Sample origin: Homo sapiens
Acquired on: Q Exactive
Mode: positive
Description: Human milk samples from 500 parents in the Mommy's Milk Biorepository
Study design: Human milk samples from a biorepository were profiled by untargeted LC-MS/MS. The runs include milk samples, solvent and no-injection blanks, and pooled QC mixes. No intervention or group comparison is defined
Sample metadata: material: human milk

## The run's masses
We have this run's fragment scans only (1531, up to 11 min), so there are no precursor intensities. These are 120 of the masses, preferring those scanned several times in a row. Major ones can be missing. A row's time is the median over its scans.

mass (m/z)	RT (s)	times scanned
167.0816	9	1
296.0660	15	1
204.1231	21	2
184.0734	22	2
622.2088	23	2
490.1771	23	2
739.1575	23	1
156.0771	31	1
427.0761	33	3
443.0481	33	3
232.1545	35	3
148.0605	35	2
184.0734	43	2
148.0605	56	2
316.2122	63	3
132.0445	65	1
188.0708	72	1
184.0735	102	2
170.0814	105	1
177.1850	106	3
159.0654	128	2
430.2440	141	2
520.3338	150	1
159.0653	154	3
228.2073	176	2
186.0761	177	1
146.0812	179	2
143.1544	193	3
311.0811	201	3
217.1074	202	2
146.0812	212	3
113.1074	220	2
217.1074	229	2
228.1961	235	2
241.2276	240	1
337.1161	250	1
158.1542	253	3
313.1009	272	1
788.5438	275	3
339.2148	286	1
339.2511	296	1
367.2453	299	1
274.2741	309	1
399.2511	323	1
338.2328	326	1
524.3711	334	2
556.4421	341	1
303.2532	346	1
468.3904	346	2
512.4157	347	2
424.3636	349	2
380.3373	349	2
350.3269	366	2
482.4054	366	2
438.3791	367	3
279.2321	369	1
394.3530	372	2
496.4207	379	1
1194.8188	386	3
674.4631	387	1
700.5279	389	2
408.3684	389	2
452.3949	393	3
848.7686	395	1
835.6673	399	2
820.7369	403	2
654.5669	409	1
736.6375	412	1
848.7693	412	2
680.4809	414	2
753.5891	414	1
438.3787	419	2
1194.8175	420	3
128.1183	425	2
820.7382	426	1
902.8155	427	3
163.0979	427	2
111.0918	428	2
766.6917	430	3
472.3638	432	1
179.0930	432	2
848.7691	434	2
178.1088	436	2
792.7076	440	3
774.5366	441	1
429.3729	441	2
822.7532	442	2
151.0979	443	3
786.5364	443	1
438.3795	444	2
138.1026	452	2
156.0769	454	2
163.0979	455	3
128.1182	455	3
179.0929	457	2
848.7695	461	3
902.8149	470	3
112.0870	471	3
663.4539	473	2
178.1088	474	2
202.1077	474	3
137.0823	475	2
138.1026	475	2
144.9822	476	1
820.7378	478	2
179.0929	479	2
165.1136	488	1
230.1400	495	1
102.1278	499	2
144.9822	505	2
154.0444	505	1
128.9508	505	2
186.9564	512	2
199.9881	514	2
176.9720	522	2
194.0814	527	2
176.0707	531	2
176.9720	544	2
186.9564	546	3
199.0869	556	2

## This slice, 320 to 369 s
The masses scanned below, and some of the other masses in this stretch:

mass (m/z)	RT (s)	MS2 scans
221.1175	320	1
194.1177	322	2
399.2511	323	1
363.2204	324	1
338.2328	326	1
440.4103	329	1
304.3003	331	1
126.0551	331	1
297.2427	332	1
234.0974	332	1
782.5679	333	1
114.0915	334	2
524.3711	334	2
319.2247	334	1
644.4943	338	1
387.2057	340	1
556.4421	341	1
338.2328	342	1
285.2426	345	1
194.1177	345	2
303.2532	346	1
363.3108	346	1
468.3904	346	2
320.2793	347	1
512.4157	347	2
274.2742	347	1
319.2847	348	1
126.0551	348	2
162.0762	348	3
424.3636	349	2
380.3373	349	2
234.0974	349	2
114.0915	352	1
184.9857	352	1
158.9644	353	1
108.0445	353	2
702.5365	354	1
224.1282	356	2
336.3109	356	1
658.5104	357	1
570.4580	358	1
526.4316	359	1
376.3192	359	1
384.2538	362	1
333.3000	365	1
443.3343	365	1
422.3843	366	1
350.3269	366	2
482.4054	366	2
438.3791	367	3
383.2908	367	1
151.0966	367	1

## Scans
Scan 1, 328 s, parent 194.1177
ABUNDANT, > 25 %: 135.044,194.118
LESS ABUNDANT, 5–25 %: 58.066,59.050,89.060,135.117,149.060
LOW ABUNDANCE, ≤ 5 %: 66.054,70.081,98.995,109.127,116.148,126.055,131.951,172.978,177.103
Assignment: Composition C11H16NO2+; not identified further. Confidence 0.99.
Structure candidates, most likely first:
- (3-carboxyphenyl)methyl-trimethylazanium, C[N+](C)(C)Cc1cccc(C(=O)O)c1 as [M]+, p=0.22
- (4-carboxyphenyl)methyl-trimethylazanium, C[N+](C)(C)Cc1ccc(C(=O)O)cc1 as [M]+, p=0.17
- 1,3-Benzodioxolylbutanamine, CCC(N)Cc1ccc2c(c1)OCO2 as [M+H]+, p=0.11
- C[N+](C)(C)CC(=O)c1ccc(O)cc1 as [M]+ (in silico), p=0.03
- something else, p=0.47

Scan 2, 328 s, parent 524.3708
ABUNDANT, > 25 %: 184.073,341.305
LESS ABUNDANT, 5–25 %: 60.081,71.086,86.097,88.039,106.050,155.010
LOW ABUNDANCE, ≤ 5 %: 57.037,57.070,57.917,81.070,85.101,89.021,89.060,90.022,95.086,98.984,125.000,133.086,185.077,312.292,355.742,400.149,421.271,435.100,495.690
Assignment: Composition C26H55NO7P+; not identified further. Confidence 1.00. Likely class: Glycerophospholipids.

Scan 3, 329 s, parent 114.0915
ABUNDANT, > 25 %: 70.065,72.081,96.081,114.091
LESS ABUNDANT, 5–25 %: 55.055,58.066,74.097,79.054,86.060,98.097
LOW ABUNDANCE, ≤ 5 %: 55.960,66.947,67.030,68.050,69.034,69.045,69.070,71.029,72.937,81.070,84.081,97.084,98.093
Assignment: Composition C6H12NO+; not identified further. Confidence 1.00.

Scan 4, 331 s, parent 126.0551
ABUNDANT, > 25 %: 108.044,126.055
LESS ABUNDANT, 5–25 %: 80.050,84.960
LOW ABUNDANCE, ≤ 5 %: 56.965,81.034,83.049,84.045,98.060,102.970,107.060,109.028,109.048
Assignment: Likely formula C6H7NO2 ([M+H]+, ion C6H8NO2+). Confidence 0.96. Likely class: Phenols.
Structure candidates for C6H7NO2 [M+H]+, most likely first:
- 4-aminobenzene-1,3-diol, Nc1ccc(O)cc1O, p=0.11
- 4-Aminocatechol, Nc1ccc(O)c(O)c1, p=0.11
- 3-aminobenzene-1,2-diol, Nc1cccc(O)c1O, p=0.07
- 2-aminobenzene-1,3-diol, Nc1c(O)cccc1O, p=0.05
- aminohydroquinone, Nc1cc(O)ccc1O, p=0.04
- something else, p=0.62

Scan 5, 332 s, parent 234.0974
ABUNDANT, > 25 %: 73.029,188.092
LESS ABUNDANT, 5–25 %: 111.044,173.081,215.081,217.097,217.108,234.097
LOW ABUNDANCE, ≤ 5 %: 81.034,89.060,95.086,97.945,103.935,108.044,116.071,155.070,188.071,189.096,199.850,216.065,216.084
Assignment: Composition C9H16NO6+; not identified further. Confidence 0.99. Likely class: Carboxylic acids and derivatives.
Structure candidates for C9H15NO6 [M+H]+, most likely first:
- 2-[bis(2-formyloxyethyl)amino]ethyl formate, O=COCCN(CCOC=O)CCOC=O, p=0.42
- 3-[bis(2-formyloxyethyl)amino]propanoic acid, O=COCCN(CCOC=O)CCC(=O)O, p=0.05
- 3-[bis(2-carboxyethyl)amino]propanoic acid, O=C(O)CCN(CCC(=O)O)CCC(=O)O, p=0.04
- something else, p=0.49

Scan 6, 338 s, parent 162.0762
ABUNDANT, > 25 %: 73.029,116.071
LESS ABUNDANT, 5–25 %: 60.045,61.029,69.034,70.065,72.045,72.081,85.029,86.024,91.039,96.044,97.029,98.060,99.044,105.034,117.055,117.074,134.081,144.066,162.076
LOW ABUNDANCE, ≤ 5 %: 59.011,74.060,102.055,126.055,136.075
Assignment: Composition C6H12NO4+; not identified further. Confidence 1.00.

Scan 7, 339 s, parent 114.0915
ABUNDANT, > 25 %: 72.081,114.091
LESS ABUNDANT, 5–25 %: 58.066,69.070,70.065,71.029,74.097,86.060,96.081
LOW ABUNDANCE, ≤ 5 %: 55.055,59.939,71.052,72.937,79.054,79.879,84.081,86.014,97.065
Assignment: Composition C6H12NO+; not identified further. Confidence 1.00.

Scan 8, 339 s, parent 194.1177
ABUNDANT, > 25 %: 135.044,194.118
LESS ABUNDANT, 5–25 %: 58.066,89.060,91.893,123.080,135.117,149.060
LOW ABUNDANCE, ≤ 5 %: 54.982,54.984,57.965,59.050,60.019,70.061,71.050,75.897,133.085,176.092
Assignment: Composition C11H16NO2+; not identified further. Confidence 0.99.
Structure candidates, most likely first:
- (3-carboxyphenyl)methyl-trimethylazanium, C[N+](C)(C)Cc1cccc(C(=O)O)c1 as [M]+, p=0.22
- (4-carboxyphenyl)methyl-trimethylazanium, C[N+](C)(C)Cc1ccc(C(=O)O)cc1 as [M]+, p=0.17
- 1,3-Benzodioxolylbutanamine, CCC(N)Cc1ccc2c(c1)OCO2 as [M+H]+, p=0.11
- C[N+](C)(C)CC(=O)c1ccc(O)cc1 as [M]+ (in silico), p=0.03
- something else, p=0.47

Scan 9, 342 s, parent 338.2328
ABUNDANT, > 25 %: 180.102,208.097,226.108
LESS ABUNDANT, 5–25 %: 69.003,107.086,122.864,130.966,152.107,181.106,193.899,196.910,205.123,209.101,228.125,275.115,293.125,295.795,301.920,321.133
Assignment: Composition C19H32NO4+; not identified further. Confidence 0.94.
Structure candidates for C19H31NO4 [M+H]+, most likely first:
- CCC1C(C(=O)OC(C)(C)C)=C(C)NC(C)=C1C(=O)OC(C)(C)C, p=0.10
- something else, p=0.90

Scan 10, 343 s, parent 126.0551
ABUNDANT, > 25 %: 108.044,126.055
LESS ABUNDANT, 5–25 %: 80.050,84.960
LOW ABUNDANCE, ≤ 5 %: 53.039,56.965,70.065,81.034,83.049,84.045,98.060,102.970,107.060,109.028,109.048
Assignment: Likely formula C6H7NO2 ([M+H]+, ion C6H8NO2+). Confidence 0.96. Likely class: Phenols.
Structure candidates for C6H7NO2 [M+H]+, most likely first:
- 4-aminobenzene-1,3-diol, Nc1ccc(O)cc1O, p=0.11
- 4-Aminocatechol, Nc1ccc(O)c(O)c1, p=0.11
- 3-aminobenzene-1,2-diol, Nc1cccc(O)c1O, p=0.07
- 2-aminobenzene-1,3-diol, Nc1c(O)cccc1O, p=0.05
- aminohydroquinone, Nc1cc(O)ccc1O, p=0.04
- something else, p=0.62

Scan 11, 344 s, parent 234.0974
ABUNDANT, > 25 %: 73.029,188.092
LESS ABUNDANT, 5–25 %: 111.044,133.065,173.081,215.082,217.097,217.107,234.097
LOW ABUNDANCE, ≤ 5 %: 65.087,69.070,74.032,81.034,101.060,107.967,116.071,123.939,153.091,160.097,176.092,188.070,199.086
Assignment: Composition C9H16NO6+; not identified further. Confidence 0.97.
Structure candidates for C9H15NO6 [M+H]+, most likely first:
- 2-[bis(2-formyloxyethyl)amino]ethyl formate, O=COCCN(CCOC=O)CCOC=O, p=0.17
- 2-[(1-carboxy-2-methylpropyl)amino]butanedioic acid, CC(C)C(NC(CC(=O)O)C(=O)O)C(=O)O, p=0.04
- 2-[[(1S)-1-carboxyethyl]amino]hexanedioic acid, CC(NC(CCCC(=O)O)C(=O)O)C(=O)O, p=0.03
- something else, p=0.76

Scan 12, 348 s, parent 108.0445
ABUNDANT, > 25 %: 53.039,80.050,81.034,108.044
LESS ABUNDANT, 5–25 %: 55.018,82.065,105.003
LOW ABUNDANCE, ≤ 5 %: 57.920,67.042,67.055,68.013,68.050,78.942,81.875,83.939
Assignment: Composition C6H6NO+; not identified further. Confidence 0.99.
Structure candidates, most likely first:
- 3-amino-4-hydroxycyclohexa-2,5-dien-1-one, NC1=CC(=O)C=CC1O as [M+H-H2O]+, p=0.09
- Pyridine-3-carbaldehyde, O=Cc1cccnc1 as [M+H]+, p=0.05
- something else, p=0.86

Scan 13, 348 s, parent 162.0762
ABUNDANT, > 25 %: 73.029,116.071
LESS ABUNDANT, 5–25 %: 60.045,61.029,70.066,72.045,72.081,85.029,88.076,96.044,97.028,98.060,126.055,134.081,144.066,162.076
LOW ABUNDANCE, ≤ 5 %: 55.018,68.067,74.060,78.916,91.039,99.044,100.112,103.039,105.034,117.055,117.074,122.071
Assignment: Composition C6H12NO4+; not identified further. Confidence 1.00.

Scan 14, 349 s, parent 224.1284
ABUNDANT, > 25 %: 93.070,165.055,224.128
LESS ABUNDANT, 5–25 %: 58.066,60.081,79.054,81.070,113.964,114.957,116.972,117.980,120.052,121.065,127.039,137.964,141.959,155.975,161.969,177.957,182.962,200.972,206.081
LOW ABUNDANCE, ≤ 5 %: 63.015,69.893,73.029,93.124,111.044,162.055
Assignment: Composition C12H18NO3+; not identified further. Confidence 1.00.

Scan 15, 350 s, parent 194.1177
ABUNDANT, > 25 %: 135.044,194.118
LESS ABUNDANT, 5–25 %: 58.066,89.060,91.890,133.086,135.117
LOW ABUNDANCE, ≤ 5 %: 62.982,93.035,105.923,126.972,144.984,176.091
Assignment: Composition C11H16NO2+; not identified further. Confidence 0.99.
Structure candidates, most likely first:
- (3-carboxyphenyl)methyl-trimethylazanium, C[N+](C)(C)Cc1cccc(C(=O)O)c1 as [M]+, p=0.22
- (4-carboxyphenyl)methyl-trimethylazanium, C[N+](C)(C)Cc1ccc(C(=O)O)cc1 as [M]+, p=0.17
- 1,3-Benzodioxolylbutanamine, CCC(N)Cc1ccc2c(c1)OCO2 as [M+H]+, p=0.11
- C[N+](C)(C)CC(=O)c1ccc(O)cc1 as [M]+ (in silico), p=0.03
- something else, p=0.47

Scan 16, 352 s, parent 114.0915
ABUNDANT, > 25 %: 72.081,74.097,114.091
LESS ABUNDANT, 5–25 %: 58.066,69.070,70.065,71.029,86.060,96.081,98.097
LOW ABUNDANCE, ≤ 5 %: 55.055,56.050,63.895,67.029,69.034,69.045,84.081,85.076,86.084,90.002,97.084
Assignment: Composition C6H12NO+; not identified further. Confidence 1.00.

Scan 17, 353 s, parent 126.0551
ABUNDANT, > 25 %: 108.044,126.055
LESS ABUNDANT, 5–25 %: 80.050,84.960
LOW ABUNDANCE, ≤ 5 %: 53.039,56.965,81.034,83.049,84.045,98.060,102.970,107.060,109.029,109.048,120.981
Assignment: Likely formula C6H7NO2 ([M+H]+, ion C6H8NO2+). Confidence 0.96. Likely class: Phenols.
Structure candidates for C6H7NO2 [M+H]+, most likely first:
- 4-aminobenzene-1,3-diol, Nc1ccc(O)cc1O, p=0.11
- 4-Aminocatechol, Nc1ccc(O)c(O)c1, p=0.11
- 3-aminobenzene-1,2-diol, Nc1cccc(O)c1O, p=0.07
- 2-aminobenzene-1,3-diol, Nc1c(O)cccc1O, p=0.05
- aminohydroquinone, Nc1cc(O)ccc1O, p=0.04
- something else, p=0.62

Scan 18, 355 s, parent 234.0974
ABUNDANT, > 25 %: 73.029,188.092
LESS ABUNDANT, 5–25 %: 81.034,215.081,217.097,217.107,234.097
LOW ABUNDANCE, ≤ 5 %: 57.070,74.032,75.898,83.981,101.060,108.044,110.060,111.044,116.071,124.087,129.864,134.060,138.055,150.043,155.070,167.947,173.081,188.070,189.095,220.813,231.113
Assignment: Composition C9H16NO6+; not identified further. Confidence 0.97.
Structure candidates for C9H15NO6 [M+H]+, most likely first:
- 2-[bis(2-formyloxyethyl)amino]ethyl formate, O=COCCN(CCOC=O)CCOC=O, p=0.17
- 2-[(1-carboxy-2-methylpropyl)amino]butanedioic acid, CC(C)C(NC(CC(=O)O)C(=O)O)C(=O)O, p=0.04
- 2-[[(1S)-1-carboxyethyl]amino]hexanedioic acid, CC(NC(CCCC(=O)O)C(=O)O)C(=O)O, p=0.03
- something else, p=0.76

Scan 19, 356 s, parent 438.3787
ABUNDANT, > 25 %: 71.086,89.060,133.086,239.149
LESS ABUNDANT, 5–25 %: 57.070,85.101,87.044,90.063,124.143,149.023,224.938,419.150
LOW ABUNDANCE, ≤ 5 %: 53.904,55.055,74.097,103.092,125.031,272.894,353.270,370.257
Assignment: Likely formula C23H48O6 ([M+NH4]+, ion C23H52NO6+). Confidence 0.94. Likely class: Organooxygen compounds.

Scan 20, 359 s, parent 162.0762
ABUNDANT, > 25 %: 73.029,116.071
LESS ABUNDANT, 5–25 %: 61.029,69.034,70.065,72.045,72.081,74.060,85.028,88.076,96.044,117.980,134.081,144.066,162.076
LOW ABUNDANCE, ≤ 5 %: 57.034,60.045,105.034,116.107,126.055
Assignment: Composition C6H12NO4+; not identified further. Confidence 1.00.

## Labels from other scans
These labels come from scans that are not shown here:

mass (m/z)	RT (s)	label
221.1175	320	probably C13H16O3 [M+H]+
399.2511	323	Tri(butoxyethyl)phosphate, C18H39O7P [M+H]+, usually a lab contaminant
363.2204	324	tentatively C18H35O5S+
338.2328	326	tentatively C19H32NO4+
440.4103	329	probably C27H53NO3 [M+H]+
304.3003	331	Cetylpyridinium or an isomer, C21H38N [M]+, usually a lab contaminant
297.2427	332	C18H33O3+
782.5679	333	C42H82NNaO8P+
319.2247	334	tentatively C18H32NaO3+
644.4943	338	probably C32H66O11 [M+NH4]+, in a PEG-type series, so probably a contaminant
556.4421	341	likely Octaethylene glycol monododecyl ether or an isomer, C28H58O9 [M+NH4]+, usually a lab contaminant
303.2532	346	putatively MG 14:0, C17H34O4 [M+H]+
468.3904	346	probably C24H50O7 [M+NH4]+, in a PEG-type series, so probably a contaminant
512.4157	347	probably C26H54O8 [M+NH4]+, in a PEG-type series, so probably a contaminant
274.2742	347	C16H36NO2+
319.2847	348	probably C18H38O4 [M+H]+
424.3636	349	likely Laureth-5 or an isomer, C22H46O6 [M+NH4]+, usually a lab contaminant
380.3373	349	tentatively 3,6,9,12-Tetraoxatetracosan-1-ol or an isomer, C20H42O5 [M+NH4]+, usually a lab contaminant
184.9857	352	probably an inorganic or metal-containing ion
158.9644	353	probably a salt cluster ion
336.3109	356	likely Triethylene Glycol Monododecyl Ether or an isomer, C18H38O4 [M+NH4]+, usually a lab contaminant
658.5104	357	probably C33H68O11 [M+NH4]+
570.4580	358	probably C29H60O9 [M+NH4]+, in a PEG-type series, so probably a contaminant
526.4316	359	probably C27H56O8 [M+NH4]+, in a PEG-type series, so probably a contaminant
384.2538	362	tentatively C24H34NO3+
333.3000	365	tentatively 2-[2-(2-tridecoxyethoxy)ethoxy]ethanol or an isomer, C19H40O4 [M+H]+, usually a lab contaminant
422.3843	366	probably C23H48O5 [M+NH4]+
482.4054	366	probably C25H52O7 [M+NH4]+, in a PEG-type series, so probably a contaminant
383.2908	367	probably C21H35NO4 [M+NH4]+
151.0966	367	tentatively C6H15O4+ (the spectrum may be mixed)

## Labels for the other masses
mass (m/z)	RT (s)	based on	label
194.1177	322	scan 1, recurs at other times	C11H16NO2+ (perhaps background, or a peak's tail)
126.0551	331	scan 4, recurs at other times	probably C6H7NO2 [M+H]+ (perhaps background, or a peak's tail)
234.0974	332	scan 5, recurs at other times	C9H16NO6+ (perhaps background, or a peak's tail)
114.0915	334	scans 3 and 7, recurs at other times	C6H12NO+ (perhaps background, or a peak's tail)
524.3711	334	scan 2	C26H55NO7P+
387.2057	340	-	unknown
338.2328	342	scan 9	C19H32NO4+
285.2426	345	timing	probably [M+H-H2O]+ of the molecule that gives 303.2532 (putatively MG 14:0)
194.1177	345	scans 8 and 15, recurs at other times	C11H16NO2+ (perhaps background, or a peak's tail)
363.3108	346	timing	probably [M+H]+ of the molecule that gives 380.3373 (tentatively 3,6,9,12-Tetraoxatetracosan-1-ol or an isomer), usually a lab contaminant
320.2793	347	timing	probably [M+NH4]+ of the molecule that gives 303.2532 (putatively MG 14:0)
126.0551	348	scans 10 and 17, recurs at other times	probably C6H7NO2 [M+H]+ (perhaps background, or a peak's tail)
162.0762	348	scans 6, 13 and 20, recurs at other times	C6H12NO4+ (perhaps background, or a peak's tail)
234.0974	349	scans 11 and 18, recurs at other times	C9H16NO6+ (perhaps background, or a peak's tail)
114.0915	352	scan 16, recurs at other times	C6H12NO+ (perhaps background, or a peak's tail)
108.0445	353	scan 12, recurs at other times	C6H6NO+ (perhaps background, or a peak's tail)
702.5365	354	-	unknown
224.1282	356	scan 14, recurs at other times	C12H18NO3+ (perhaps background, or a peak's tail)
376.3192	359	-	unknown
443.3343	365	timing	probably [M+Na]+ of the molecule that gives 438.3791 (C23H48O6), in a PEG-type series, so probably a contaminant
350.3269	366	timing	probably [M+NH4]+ of the molecule that gives 333.3000 (tentatively 2-[2-(2-tridecoxyethoxy)ethoxy]ethanol or an isomer), usually a lab contaminant
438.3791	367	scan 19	probably C23H48O6 [M+NH4]+, in a PEG-type series, so probably a contaminant

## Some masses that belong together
- At 346 s, 3 masses probably come from one molecule, putatively MG 14:0 (C17H34O4): 303.2532 [M+H]+, 320.2793 [M+NH4]+ and 285.2426 [M+H-H2O]+.
- At 349 s, 2 masses probably come from one molecule, tentatively 3,6,9,12-Tetraoxatetracosan-1-ol or an isomer (C20H42O5), usually a lab contaminant: 380.3373 [M+NH4]+ and 363.3108 [M+H]+.
- At 365 s, 2 masses probably come from one molecule, tentatively 2-[2-(2-tridecoxyethoxy)ethoxy]ethanol or an isomer (C19H40O4), usually a lab contaminant: 333.3000 [M+H]+ and 350.3269 [M+NH4]+.
- At 367 s, 2 masses probably come from one molecule, C23H48O6, in a PEG-type series, so probably a contaminant: 438.3791 [M+NH4]+ and 443.3343 [M+Na]+.